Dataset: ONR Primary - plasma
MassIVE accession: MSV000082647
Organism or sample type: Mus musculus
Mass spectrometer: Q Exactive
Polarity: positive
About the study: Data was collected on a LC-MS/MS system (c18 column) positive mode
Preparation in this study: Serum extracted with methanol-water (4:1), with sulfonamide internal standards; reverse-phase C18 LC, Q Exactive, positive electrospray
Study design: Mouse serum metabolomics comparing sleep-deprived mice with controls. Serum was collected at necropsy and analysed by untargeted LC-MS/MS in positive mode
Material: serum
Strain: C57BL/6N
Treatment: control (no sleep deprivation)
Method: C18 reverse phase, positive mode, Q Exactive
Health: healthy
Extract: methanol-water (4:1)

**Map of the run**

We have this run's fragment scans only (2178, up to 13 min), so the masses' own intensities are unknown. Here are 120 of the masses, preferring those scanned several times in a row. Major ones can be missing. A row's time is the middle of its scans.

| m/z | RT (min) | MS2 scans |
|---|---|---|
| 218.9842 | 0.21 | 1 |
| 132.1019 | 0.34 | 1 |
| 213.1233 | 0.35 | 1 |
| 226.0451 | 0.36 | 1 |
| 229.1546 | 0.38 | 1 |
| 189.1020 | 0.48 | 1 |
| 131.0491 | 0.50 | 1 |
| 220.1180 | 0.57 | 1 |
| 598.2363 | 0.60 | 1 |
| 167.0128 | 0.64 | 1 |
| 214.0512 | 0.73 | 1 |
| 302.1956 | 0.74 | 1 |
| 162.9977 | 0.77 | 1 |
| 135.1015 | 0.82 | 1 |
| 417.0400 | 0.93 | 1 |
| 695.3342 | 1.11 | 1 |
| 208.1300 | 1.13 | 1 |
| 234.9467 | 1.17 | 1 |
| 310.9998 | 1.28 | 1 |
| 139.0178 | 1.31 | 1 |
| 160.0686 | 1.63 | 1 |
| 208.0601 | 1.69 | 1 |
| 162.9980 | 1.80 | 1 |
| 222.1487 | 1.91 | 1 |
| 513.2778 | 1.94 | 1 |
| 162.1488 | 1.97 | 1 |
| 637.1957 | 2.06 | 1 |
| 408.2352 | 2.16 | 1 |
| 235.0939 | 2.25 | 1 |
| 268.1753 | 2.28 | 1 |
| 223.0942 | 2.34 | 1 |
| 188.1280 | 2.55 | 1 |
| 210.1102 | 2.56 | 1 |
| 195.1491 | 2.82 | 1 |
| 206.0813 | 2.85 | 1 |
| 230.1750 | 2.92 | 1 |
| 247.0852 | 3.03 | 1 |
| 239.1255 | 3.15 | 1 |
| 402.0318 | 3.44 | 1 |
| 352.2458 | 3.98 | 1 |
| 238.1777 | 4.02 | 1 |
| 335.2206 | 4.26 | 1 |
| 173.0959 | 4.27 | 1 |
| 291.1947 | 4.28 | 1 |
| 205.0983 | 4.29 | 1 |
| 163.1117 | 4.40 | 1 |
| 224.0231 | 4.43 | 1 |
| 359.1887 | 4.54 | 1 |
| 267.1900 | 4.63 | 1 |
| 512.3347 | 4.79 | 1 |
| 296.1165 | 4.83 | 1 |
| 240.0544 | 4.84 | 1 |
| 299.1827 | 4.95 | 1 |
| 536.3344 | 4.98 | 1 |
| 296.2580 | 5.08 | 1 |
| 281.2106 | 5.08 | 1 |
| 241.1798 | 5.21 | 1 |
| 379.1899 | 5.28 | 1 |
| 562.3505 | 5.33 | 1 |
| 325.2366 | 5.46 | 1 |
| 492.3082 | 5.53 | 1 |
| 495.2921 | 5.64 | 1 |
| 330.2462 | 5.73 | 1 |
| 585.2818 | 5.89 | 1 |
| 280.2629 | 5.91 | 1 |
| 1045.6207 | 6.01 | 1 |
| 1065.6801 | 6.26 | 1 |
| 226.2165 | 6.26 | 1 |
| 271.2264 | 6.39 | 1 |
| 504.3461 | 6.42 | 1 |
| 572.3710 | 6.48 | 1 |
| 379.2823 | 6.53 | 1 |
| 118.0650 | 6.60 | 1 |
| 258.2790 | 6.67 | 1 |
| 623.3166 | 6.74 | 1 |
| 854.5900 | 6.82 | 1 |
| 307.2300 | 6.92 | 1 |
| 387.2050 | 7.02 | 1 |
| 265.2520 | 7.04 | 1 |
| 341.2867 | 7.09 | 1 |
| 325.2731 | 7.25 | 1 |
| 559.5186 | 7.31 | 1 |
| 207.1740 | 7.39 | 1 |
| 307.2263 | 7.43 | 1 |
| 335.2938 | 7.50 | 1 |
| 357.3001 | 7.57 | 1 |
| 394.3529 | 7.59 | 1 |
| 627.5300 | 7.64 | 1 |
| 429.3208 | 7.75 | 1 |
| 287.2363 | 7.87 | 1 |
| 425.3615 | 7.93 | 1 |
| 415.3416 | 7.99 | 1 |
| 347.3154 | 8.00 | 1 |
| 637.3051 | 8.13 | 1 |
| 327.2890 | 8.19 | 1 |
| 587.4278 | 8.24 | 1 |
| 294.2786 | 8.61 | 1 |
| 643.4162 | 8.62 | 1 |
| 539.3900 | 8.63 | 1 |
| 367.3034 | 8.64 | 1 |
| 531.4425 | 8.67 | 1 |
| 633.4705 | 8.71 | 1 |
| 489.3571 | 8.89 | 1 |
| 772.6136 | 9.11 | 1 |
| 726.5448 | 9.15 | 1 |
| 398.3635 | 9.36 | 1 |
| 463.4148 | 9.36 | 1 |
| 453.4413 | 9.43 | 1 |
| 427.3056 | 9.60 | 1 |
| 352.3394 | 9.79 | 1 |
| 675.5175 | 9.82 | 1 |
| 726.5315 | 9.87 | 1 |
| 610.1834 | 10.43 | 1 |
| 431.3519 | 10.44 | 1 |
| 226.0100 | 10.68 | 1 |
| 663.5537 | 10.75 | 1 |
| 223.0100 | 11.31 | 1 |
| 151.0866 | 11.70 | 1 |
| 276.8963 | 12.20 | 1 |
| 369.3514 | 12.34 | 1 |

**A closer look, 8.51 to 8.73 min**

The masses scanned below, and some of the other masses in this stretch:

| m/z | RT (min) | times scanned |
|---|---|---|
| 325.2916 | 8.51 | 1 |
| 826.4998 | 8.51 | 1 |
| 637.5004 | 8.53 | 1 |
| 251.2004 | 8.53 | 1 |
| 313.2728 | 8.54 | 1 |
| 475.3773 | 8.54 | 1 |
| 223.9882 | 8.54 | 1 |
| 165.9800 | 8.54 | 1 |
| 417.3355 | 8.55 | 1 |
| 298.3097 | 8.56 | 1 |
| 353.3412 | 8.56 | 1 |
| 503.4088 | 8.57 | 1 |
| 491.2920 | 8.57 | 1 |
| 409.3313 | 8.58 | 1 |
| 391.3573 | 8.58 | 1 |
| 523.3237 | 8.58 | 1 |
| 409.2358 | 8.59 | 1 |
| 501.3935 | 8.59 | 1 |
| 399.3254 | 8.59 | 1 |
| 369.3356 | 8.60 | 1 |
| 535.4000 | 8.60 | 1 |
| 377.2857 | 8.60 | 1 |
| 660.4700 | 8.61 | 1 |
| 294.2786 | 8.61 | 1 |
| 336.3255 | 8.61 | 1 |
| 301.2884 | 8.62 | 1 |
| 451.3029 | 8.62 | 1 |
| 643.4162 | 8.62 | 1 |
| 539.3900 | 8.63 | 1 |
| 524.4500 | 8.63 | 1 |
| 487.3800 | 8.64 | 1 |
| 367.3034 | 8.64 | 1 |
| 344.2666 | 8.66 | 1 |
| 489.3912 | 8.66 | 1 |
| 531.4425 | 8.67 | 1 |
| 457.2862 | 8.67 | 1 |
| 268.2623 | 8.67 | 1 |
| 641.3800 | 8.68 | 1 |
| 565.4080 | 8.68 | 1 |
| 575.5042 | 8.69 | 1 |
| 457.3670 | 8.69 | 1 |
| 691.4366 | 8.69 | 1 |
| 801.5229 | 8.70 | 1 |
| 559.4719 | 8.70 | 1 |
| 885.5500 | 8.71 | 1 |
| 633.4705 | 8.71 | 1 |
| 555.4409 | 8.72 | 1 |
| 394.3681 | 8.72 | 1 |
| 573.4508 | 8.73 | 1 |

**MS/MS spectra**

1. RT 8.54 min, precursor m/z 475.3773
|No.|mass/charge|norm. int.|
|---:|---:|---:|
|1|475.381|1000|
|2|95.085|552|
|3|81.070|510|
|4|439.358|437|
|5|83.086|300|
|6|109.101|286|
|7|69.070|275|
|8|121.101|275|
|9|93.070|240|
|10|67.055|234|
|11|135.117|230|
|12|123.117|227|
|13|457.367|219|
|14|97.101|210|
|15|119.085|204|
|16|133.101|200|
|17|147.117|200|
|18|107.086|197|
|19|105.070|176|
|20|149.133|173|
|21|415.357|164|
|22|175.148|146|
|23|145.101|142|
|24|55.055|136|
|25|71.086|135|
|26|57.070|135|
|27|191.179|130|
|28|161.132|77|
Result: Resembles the [M+H]+ spectrum of Dipterocarpol (CC(C)=CCCC(C)(O)C1CCC2(C)C1CCC1C3(C)CCC(=O)C(C)(C)C3CCC12C, m/z 443.3884); the precursor differs by +O2. (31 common, 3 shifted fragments) That gives C30H50O4 ([M+H]+). Probably two more oxygens; the site is not known. The formula is firmer than the structure.
Assigned peaks: m/z 55.055 C4H7+; m/z 57.070 C4H9+; m/z 67.055 C5H7+; m/z 69.070 C5H9+; m/z 81.070 C6H9+; m/z 83.086 C6H11+; m/z 93.070 C7H9+; m/z 95.085 C7H11+; m/z 105.070 C8H9+; m/z 107.086 C8H11+; m/z 109.101 C8H13+; m/z 119.085 C9H11+; m/z 121.101 C9H13+; m/z 123.117 C9H15+; m/z 133.101 C10H13+; m/z 135.117 C10H15+; m/z 145.101 C11H13+; m/z 147.117 C11H15+; m/z 149.133 C11H17+; m/z 161.132 C12H17+; m/z 175.148 C13H19+; m/z 191.179 C14H23+; m/z 439.358 C30H47O2+ loss of 2 H2O; m/z 457.367 C30H49O3+ loss of H2O; m/z 475.381 C30H51O4+ precursor

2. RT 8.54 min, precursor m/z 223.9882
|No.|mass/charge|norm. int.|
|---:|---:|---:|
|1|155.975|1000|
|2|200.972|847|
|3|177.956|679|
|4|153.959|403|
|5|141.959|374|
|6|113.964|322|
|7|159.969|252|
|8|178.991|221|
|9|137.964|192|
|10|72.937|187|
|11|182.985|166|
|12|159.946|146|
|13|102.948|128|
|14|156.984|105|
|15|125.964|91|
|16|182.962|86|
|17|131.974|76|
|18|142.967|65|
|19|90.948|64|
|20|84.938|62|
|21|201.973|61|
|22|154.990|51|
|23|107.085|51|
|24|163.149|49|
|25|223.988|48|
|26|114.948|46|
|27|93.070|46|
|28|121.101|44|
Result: Reads as inorganic or metal-containing ion. Estimated probability 0.80.

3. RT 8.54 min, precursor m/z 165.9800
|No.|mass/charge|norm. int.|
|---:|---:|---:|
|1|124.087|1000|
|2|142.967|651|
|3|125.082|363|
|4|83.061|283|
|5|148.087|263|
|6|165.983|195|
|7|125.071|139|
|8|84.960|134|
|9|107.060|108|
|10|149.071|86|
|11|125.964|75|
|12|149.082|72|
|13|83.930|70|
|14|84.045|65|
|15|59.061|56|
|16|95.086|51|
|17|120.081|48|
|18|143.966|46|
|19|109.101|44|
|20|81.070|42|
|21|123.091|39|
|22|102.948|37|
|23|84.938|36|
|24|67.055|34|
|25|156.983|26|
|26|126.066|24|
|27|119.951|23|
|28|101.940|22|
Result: No confident formula. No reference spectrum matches.

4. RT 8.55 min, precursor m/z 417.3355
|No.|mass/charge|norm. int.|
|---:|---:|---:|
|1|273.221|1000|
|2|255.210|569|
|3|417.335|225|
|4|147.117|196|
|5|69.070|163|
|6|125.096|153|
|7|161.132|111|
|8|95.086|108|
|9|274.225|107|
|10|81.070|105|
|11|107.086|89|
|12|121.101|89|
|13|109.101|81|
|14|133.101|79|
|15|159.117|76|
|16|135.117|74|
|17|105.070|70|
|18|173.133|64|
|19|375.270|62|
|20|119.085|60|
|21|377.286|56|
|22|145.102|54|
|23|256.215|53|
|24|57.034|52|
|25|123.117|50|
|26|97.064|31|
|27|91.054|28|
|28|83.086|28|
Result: [M+H]+ of Tigogenin (C27H44O3); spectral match. CC1CCC2(OC1)OC1CC3C4CCC5CC(O)CCC5(C)C4CCC3(C)C1C2C.
Assigned peaks: m/z 69.070 C5H9+; m/z 81.070 C6H9+; m/z 83.086 C6H11+; m/z 91.054 C7H7+; m/z 95.086 C7H11+; m/z 105.070 C8H9+; m/z 107.086 C8H11+; m/z 109.101 C8H13+; m/z 119.085 C9H11+; m/z 121.101 C9H13+; m/z 123.117 C9H15+; m/z 125.096 C8H13O+; m/z 133.101 C10H13+; m/z 135.117 C10H15+; m/z 145.102 C11H13+; m/z 147.117 C11H15+; m/z 159.117 C12H15+; m/z 161.132 C12H17+; m/z 173.133 C13H17+; m/z 255.210 C19H27+; m/z 273.221 C19H29O+; m/z 417.335 C27H45O3+ precursor

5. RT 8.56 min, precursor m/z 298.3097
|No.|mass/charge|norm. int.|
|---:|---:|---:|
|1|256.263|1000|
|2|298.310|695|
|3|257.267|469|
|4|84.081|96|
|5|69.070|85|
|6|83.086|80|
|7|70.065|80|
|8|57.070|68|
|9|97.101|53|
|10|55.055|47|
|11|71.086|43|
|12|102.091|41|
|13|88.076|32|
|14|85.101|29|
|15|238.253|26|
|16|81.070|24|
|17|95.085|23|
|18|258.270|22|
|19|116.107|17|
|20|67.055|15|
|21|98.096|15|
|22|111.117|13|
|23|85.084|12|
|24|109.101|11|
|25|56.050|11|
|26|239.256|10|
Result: C19H40NO+; most likely C19H39NO as [M+H]+. No structure assigned. Estimated probability 0.84.
Assigned peaks: m/z 55.055 C4H7+; m/z 57.070 C4H9+; m/z 69.070 C5H9+; m/z 70.065 C4H8N+; m/z 71.086 C5H11+; m/z 83.086 C6H11+; m/z 84.081 C5H10N+; m/z 97.101 C7H13+; m/z 102.091 C5H12NO+; m/z 256.263 C16H34NO+ loss of C3H6; m/z 298.310 C19H40NO+ precursor

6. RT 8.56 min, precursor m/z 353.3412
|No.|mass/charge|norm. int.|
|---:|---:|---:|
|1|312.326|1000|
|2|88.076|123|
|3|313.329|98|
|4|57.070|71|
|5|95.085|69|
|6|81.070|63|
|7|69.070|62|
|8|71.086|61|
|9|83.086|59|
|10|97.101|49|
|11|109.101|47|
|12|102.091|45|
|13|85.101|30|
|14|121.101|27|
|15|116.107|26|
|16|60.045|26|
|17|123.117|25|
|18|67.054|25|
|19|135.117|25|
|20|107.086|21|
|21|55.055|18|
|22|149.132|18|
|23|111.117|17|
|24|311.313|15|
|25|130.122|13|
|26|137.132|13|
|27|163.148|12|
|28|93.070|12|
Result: Best ion formula, uncertain: C23H45O2+. This ion alone may not settle the call. Some main peaks are unassigned, so the spectrum may be mixed.

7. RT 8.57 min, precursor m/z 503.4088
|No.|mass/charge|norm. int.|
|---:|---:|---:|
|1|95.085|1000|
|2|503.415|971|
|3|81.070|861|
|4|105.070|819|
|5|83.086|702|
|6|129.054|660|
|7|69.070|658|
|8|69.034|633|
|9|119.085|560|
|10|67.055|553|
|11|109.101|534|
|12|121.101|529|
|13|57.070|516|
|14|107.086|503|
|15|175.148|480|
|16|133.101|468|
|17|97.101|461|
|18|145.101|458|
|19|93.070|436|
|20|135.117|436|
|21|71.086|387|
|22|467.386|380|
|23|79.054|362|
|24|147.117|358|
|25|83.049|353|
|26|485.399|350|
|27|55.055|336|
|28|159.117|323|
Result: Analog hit: Protopanaxatriol | CC(C)=CCCC(C)(O)C1CCC2(C)C1C(O)CC1C3(C)CCC(O)C(C)(C)C3C(O)CC12C | [M+H]+ | delta +26.0157 | +C2H2. (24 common, 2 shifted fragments) That gives C32H54O4 ([M+H]+). Treat the relationship as a lead only.
Assigned peaks: m/z 55.055 C4H7+; m/z 57.070 C4H9+; m/z 67.055 C5H7+; m/z 69.070 C5H9+; m/z 79.054 C6H7+; m/z 81.070 C6H9+; m/z 83.086 C6H11+; m/z 93.070 C7H9+; m/z 95.085 C7H11+; m/z 105.070 C8H9+; m/z 107.086 C8H11+; m/z 109.101 C8H13+; m/z 119.085 C9H11+; m/z 121.101 C9H13+; m/z 133.101 C10H13+; m/z 135.117 C10H15+; m/z 145.101 C11H13+; m/z 147.117 C11H15+; m/z 159.117 C12H15+; m/z 175.148 C13H19+; m/z 503.415 C32H55O4+ precursor

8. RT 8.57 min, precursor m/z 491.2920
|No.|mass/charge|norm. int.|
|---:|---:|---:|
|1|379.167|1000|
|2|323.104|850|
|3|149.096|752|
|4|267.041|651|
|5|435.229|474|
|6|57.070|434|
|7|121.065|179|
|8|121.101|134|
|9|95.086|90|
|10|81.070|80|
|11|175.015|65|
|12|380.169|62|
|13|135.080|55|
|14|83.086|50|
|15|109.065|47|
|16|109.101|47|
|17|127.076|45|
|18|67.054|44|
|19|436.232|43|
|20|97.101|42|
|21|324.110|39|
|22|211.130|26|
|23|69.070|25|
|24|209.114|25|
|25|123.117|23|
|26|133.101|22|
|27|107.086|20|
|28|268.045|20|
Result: C28H44O5P+; most likely C28H43O5P as [M+H]+. No structure assigned. Estimated probability 0.94.
Assigned peaks: m/z 57.070 C4H9+; m/z 67.054 C5H7+; m/z 81.070 C6H9+; m/z 83.086 C6H11+; m/z 95.086 C7H11+; m/z 97.101 C7H13+; m/z 109.065 C7H9O+; m/z 109.101 C8H13+; m/z 121.065 C8H9O+; m/z 121.101 C9H13+; m/z 127.076 C7H11O2+; m/z 135.080 C9H11O+; m/z 149.096 C10H13O+; m/z 175.015 C6H8O4P+; m/z 267.041 C12H12O5P+; m/z 323.104 C16H20O5P+; m/z 379.167 C20H28O5P+; m/z 435.229 C24H36O5P+ loss of C4H8

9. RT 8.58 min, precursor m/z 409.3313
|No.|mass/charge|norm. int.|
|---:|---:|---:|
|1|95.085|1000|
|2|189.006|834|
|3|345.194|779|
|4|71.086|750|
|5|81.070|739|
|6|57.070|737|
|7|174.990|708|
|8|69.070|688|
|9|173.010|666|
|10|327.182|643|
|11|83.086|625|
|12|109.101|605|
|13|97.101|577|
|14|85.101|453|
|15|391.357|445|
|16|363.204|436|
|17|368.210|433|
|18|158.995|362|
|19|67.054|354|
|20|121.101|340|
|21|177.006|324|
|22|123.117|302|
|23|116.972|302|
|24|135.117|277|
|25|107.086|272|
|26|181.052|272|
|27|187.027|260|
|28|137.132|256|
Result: Best ion formula, uncertain: C25H45O4+. Estimated probability 0.77.
Assigned peaks: m/z 57.070 C4H9+; m/z 67.054 C5H7+; m/z 69.070 C5H9+; m/z 71.086 C5H11+; m/z 81.070 C6H9+; m/z 83.086 C6H11+; m/z 85.101 C6H13+; m/z 95.085 C7H11+; m/z 97.101 C7H13+; m/z 107.086 C8H11+; m/z 109.101 C8H13+; m/z 121.101 C9H13+; m/z 123.117 C9H15+; m/z 135.117 C10H15+; m/z 137.132 C10H17+

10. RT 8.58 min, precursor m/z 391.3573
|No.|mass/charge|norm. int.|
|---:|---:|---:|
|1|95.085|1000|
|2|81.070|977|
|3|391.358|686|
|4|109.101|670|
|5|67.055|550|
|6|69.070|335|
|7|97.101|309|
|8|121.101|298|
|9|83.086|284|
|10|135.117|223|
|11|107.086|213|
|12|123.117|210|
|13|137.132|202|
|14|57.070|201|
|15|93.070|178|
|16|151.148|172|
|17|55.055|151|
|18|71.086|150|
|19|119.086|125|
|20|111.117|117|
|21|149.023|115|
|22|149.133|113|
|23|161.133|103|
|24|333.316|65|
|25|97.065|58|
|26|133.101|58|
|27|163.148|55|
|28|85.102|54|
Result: Composition C26H47O2+; not identified further. Estimated probability 0.98. Likely class: Fatty Acyls.
Assigned peaks: m/z 55.055 C4H7+; m/z 57.070 C4H9+; m/z 67.055 C5H7+; m/z 69.070 C5H9+; m/z 71.086 C5H11+; m/z 81.070 C6H9+; m/z 83.086 C6H11+; m/z 85.102 C6H13+; m/z 93.070 C7H9+; m/z 95.085 C7H11+; m/z 97.065 C6H9O+; m/z 97.101 C7H13+; m/z 107.086 C8H11+; m/z 109.101 C8H13+; m/z 111.117 C8H15+; m/z 119.086 C9H11+; m/z 121.101 C9H13+; m/z 123.117 C9H15+; m/z 133.101 C10H13+; m/z 135.117 C10H15+; m/z 137.132 C10H17+; m/z 149.133 C11H17+; m/z 151.148 C11H19+; m/z 161.133 C12H17+; m/z 163.148 C12H19+; m/z 333.316 C23H41O+ loss of C3H6O; m/z 391.358 C26H47O2+ precursor

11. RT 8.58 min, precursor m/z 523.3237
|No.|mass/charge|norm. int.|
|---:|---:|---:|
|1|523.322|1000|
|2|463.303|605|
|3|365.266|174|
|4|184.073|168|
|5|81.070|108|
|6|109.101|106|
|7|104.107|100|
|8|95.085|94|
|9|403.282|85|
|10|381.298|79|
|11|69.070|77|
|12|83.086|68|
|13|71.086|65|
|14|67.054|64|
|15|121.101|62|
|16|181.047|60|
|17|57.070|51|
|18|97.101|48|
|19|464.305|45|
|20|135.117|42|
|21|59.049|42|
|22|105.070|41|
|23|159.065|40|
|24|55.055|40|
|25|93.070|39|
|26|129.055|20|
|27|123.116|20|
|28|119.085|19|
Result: C27H48NaO8+; most likely C27H48O8 as [M+Na]+. No structure assigned. Estimated probability 0.98.
Chance of each structure for C27H48O8 [M+Na]+: 2,3-diacetyloxypropyl 12-acetyloxyoctadecanoate, CCCCCCC(CCCCCCCCCCC(=O)OCC(COC(C)=O)OC(C)=O)OC(C)=O 11%; CCCCCCCC(CCCCCCCCCC(=O)OCC(COC(C)=O)OC(C)=O)OC(C)=O 5%; 2,3-diacetyloxypropyl 3-acetyloxyoctadecanoate, CCCCCCCCCCCCCCCC(CC(=O)OCC(COC(C)=O)OC(C)=O)OC(C)=O 3%; none of these 81%
Assigned peaks: m/z 55.055 C4H7+; m/z 57.070 C4H9+; m/z 59.049 C3H7O+; m/z 67.054 C5H7+; m/z 69.070 C5H9+; m/z 71.086 C5H11+; m/z 81.070 C6H9+; m/z 83.086 C6H11+; m/z 93.070 C7H9+; m/z 95.085 C7H11+; m/z 97.101 C7H13+; m/z 105.070 C8H9+; m/z 109.101 C8H13+; m/z 121.101 C9H13+; m/z 135.117 C10H15+; m/z 159.065 C7H11O4+; m/z 181.047 C7H10NaO4+; m/z 365.266 C20H38NaO4+; m/z 381.298 C21H42NaO4+; m/z 403.282 C23H40NaO4+; m/z 463.303 C25H44NaO6+ loss of C2H4O2; m/z 523.322 C27H48NaO8+ precursor

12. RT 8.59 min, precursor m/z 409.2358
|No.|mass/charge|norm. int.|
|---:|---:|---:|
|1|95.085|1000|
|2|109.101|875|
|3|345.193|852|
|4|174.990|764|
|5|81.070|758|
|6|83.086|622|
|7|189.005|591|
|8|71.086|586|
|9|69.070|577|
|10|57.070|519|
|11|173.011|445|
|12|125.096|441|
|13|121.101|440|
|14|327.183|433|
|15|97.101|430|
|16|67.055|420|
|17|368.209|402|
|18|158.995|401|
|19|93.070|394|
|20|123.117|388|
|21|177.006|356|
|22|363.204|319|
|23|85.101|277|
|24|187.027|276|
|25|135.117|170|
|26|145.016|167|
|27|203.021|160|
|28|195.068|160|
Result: Low-mass fragments fit 135.117 C10H15+, 125.096 C8H13O+, 123.117 C9H15+, 121.101 C9H13+, 109.101 C8H13+, 97.101 C7H13+, 95.085 C7H11+, 93.070 C7H9+, 85.101 C6H13+, 83.086 C6H11+, 81.070 C6H9+, 71.086 C5H11+, 69.070 C5H9+, 67.055 C5H7+, 57.070 C4H9+. No confident formula. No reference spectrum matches.

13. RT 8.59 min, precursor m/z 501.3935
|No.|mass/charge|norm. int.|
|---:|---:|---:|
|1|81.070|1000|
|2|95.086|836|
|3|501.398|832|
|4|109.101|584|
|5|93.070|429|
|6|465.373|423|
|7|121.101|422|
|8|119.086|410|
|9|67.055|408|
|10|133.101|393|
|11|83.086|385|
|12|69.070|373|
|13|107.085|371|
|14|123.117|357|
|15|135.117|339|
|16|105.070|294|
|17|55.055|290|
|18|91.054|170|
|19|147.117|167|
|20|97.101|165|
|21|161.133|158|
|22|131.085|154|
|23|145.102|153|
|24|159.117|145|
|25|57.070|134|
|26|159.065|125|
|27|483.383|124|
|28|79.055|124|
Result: Level 3: related to the [M+H-H2O]+ ion of Panaxatriol, CC1(C)CCCC(C)(C2CCC3(C)C2C(O)CC2C4(C)CCC(O)C(C)(C)C4C(O)CC23C)O1, with +C2H2O (+42.0106 Da). 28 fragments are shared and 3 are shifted. Ion formula C32H53O4+. Suggests an acetyl group added. The scaffold is a hypothesis.
Assigned peaks: m/z 57.070 C4H9+; m/z 67.055 C5H7+; m/z 69.070 C5H9+; m/z 79.055 C6H7+; m/z 81.070 C6H9+; m/z 83.086 C6H11+; m/z 91.054 C7H7+; m/z 93.070 C7H9+; m/z 95.086 C7H11+; m/z 105.070 C8H9+; m/z 107.085 C8H11+; m/z 109.101 C8H13+; m/z 119.086 C9H11+; m/z 121.101 C9H13+; m/z 123.117 C9H15+; m/z 131.085 C10H11+; m/z 133.101 C10H13+; m/z 135.117 C10H15+; m/z 145.102 C11H13+; m/z 147.117 C11H15+; m/z 159.117 C12H15+; m/z 161.133 C12H17+; m/z 465.373 C32H49O2+ loss of 2 H2O; m/z 483.383 C32H51O3+ loss of H2O; m/z 501.398 C32H53O4+ precursor

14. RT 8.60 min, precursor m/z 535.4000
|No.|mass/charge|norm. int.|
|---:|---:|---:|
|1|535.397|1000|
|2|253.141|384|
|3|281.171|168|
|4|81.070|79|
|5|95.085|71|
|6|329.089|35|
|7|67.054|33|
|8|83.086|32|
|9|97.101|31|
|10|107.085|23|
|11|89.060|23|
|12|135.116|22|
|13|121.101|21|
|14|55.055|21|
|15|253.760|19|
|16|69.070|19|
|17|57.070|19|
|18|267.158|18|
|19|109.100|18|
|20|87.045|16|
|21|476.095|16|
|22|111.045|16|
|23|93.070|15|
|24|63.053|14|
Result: Low-mass fragments fit 121.101 C9H13+, 107.085 C8H11+, 97.101 C7H13+, 95.085 C7H11+, 89.060 C4H9O2+, 83.086 C6H11+, 81.070 C6H9+, 67.054 C5H7+, 55.055 C4H7+. No confident formula. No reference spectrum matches.

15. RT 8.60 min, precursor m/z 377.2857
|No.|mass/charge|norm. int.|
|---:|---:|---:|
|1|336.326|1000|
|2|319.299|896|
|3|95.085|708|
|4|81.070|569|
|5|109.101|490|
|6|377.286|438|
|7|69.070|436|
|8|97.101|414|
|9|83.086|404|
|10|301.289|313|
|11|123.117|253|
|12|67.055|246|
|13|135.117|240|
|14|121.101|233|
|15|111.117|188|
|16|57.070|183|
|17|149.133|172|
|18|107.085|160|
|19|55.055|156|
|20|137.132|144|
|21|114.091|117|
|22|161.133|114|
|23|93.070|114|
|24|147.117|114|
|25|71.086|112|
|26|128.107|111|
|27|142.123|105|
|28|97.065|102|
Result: Low-mass fragments fit 161.133 C12H17+, 149.133 C11H17+, 147.117 C11H15+, 142.123 C8H16NO+, 137.132 C10H17+, 135.117 C10H15+, 128.107 C7H14NO+, 123.117 C9H15+, 121.101 C9H13+, 114.091 C6H12NO+, 111.117 C8H15+, 109.101 C8H13+, 107.085 C8H11+, 97.101 C7H13+, 97.065 C6H9O+, 95.085 C7H11+, 93.070 C7H9+, 83.086 C6H11+, 81.070 C6H9+, 71.086 C5H11+, 69.070 C5H9+, 67.055 C5H7+, 57.070 C4H9+, 55.055 C4H7+. No confident formula. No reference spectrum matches.

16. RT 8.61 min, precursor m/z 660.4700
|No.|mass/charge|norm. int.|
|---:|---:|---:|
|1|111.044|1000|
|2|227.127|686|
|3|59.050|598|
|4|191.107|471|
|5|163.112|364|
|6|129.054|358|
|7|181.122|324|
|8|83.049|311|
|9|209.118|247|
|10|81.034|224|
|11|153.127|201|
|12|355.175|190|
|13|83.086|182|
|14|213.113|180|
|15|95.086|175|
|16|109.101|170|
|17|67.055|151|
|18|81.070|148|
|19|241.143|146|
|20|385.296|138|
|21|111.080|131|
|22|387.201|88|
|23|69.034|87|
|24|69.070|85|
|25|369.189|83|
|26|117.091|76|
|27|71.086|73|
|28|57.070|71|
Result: Low-mass fragments fit 163.112 C11H15O+, 117.091 C6H13O2+, 111.080 C7H11O+, 111.044 C6H7O2+, 109.101 C8H13+, 95.086 C7H11+, 83.086 C6H11+, 83.049 C5H7O+, 81.070 C6H9+, 81.034 C5H5O+, 71.086 C5H11+, 69.070 C5H9+, 69.034 C4H5O+, 67.055 C5H7+, 59.050 C3H7O+, 57.070 C4H9+. Candidate ion formulas, none certain: C35H66NO10+ 0.18. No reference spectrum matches.

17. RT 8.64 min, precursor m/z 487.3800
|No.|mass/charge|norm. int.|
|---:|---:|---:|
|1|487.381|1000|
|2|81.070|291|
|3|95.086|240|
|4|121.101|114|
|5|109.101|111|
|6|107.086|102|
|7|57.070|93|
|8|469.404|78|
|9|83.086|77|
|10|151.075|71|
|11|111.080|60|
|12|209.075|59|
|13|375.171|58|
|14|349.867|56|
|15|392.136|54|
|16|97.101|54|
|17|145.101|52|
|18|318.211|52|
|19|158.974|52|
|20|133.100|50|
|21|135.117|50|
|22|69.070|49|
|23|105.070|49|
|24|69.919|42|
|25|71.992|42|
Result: Low-mass fragments fit 145.101 C11H13+, 135.117 C10H15+, 121.101 C9H13+, 109.101 C8H13+, 107.086 C8H11+, 105.070 C8H9+, 97.101 C7H13+, 95.086 C7H11+, 83.086 C6H11+, 81.070 C6H9+, 69.070 C5H9+, 57.070 C4H9+. Candidate ion formulas, none certain: C28H55O4S+ 0.10. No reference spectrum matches.

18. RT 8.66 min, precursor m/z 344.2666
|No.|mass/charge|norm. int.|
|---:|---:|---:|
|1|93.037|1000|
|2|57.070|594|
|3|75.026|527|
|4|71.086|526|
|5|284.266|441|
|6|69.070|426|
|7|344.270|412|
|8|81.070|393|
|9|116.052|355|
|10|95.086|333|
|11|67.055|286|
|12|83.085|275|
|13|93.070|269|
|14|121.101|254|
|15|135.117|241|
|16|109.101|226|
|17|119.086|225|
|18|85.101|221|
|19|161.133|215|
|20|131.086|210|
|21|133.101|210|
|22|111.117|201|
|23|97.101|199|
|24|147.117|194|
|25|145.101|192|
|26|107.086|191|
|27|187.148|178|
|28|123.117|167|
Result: Best ion formula, uncertain: C23H35O2+. The selected precursor is its M+1 isotope peak. Estimated probability 0.77.

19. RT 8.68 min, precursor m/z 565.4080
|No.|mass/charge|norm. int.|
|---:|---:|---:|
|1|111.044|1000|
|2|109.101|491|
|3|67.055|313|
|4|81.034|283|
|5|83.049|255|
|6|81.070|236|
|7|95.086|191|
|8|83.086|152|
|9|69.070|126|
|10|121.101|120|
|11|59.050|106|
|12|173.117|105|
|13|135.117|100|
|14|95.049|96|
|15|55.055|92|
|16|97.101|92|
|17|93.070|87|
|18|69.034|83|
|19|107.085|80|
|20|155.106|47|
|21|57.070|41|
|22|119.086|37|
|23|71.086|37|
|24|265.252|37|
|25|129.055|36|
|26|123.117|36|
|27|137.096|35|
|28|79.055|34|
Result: Candidate ion formulas, none certain: C33H57O7+ 0.52. Top candidate: [M+H]+ of C33H56O7. If C33H57O7+: fragment formulas: 173.117 C9H17O3+, 155.106 C9H15O2+, 135.117 C10H15+, 121.101 C9H13+, 111.044 C6H7O2+, 109.101 C8H13+, 107.085 C8H11+, 97.101 C7H13+, 95.086 C7H11+, 95.049 C6H7O+, 93.070 C7H9+, 83.086 C6H11+, 83.049 C5H7O+, 81.070 C6H9+, 81.034 C5H5O+, 69.070 C5H9+, 69.034 C4H5O+, 67.055 C5H7+, 59.050 C3H7O+, 57.070 C4H9+, 55.055 C4H7+. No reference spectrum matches.

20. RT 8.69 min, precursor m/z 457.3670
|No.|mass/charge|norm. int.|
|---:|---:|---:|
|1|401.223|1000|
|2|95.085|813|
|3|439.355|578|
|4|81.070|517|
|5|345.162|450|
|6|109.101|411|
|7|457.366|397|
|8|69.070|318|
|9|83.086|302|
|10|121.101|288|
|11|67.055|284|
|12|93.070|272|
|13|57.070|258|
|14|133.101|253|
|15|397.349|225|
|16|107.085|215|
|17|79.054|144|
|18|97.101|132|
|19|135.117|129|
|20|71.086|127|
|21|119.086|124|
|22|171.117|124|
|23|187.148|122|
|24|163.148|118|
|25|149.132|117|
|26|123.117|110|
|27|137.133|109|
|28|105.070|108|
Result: C30H49O3+; most likely C30H48O3 as [M+H]+. No structure assigned. Estimated probability 0.70.
Chance of each structure for C30H48O3 [M+H]+: CC(C)CCCC(C)C1CCC2C3CCC4CC5(CCC4(C)C3CCC12C)CC(=O)OC5=O 6%; CC(C)CCCC(C)C1CCC2(C)C3C(=O)CC4C(C)(C)C(=O)CCC4(C)C3C(=O)CC12C 4%; 3-Hydroxylanost-9(11),24-dien-26-oic acid, CC(=CCCC(C)C1CCC2(C)C3CCC4C(C)(CCC(O)C4(C)C)C3=CCC12C)C(=O)O 3%; none of these 87%
Assigned peaks: m/z 57.070 C4H9+; m/z 67.055 C5H7+; m/z 69.070 C5H9+; m/z 71.086 C5H11+; m/z 79.054 C6H7+; m/z 81.070 C6H9+; m/z 83.086 C6H11+; m/z 93.070 C7H9+; m/z 95.085 C7H11+; m/z 97.101 C7H13+; m/z 105.070 C8H9+; m/z 107.085 C8H11+; m/z 109.101 C8H13+; m/z 119.086 C9H11+; m/z 121.101 C9H13+; m/z 123.117 C9H15+; m/z 133.101 C10H13+; m/z 135.117 C10H15+; m/z 137.133 C10H17+; m/z 149.132 C11H17+; m/z 163.148 C12H19+; m/z 171.117 C13H15+; m/z 187.148 C14H19+; m/z 457.366 C30H49O3+ precursor

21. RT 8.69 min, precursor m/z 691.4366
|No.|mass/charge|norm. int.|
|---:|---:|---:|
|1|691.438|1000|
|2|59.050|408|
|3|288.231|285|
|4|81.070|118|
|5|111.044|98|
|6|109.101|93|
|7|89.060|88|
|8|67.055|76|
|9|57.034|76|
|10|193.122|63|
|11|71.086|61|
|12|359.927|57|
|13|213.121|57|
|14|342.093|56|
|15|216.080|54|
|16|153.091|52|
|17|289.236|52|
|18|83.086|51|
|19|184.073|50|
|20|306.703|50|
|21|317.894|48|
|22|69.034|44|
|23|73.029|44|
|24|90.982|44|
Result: Low-mass fragments fit 111.044 C6H7O2+, 109.101 C8H13+, 89.060 C4H9O2+, 83.086 C6H11+, 81.070 C6H9+, 73.029 C3H5O2+, 71.086 C5H11+, 69.034 C4H5O+, 67.055 C5H7+, 59.050 C3H7O+, 57.034 C3H5O+. Candidate ion formulas, none certain: C34H63N2O12+ 0.09. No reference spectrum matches.

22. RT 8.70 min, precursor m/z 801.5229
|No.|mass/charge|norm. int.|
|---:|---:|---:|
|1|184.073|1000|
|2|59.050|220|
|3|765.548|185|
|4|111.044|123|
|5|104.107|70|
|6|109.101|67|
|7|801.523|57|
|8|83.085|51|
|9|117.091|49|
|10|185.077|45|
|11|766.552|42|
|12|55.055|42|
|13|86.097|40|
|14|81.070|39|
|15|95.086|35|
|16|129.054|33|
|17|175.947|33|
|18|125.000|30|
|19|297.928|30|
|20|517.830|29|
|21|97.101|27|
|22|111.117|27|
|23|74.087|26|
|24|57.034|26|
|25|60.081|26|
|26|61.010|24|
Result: Mass differences fit HCl to 765.548. Low-mass fragments fit 111.044 C6H7O2+, 109.101 C8H13+, 104.107 C5H14NO+, 83.085 C6H11+, 59.050 C3H7O+. No confident formula. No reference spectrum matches.

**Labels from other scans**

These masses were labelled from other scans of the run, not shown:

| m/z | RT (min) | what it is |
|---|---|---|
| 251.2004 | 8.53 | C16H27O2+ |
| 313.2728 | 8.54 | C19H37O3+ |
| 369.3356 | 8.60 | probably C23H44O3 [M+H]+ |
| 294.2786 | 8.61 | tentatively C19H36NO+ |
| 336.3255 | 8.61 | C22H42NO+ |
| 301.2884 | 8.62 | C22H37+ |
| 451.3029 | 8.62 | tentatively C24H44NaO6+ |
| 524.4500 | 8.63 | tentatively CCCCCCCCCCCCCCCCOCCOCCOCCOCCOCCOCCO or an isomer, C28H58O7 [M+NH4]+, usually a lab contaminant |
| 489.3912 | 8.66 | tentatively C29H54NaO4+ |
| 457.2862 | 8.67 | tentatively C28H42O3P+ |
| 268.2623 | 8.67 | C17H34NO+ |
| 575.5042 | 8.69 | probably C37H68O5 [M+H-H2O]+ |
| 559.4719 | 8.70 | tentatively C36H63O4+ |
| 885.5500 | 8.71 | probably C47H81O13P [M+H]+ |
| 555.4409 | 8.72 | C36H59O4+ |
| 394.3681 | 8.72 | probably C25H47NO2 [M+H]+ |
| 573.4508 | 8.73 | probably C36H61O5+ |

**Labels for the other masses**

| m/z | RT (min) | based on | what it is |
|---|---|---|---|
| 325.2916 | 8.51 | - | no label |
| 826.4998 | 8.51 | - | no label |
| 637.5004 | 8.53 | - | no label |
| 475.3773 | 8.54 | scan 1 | probably C30H50O4 [M+H]+ |
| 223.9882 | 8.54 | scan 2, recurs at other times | probably an inorganic or metal-containing ion (perhaps background, or a peak's tail) |
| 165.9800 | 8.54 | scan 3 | no label |
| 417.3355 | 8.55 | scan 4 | putatively Tigogenin, C27H44O3 [M+H]+ |
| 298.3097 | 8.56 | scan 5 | probably C19H39NO [M+H]+ |
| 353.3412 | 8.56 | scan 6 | tentatively C23H45O2+ (the spectrum may be mixed) |
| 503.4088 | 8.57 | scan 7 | probably C32H54O4 [M+H]+ |
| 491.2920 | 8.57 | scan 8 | probably C28H43O5P [M+H]+ |
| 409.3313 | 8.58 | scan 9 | tentatively C25H45O4+ |
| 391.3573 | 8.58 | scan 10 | C26H47O2+ |
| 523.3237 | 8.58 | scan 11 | probably C27H48O8 [M+Na]+ |
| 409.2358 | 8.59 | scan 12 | no label |
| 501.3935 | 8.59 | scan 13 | C32H53O4+ |
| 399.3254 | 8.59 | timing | probably [M+H-H2O]+ of the molecule that gives 417.3355 (putatively Tigogenin) |
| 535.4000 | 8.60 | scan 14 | no label |
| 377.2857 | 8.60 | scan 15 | no label |
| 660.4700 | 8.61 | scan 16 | no label |
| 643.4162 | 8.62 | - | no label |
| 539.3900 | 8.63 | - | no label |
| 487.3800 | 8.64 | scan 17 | no label |
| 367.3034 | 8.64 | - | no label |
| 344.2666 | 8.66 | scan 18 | perhaps an isotope peak of C23H35O2+ |
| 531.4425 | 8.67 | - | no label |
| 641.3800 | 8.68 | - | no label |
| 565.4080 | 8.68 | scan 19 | no label |
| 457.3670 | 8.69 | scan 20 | probably C30H48O3 [M+H]+ |
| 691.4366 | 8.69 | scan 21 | no label |
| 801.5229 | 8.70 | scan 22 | no label |
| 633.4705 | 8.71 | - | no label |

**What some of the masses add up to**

- At 8.55 min, 2 masses probably come from one molecule, putatively Tigogenin (C27H44O3): 417.3355 [M+H]+ and 399.3254 [M+H-H2O]+.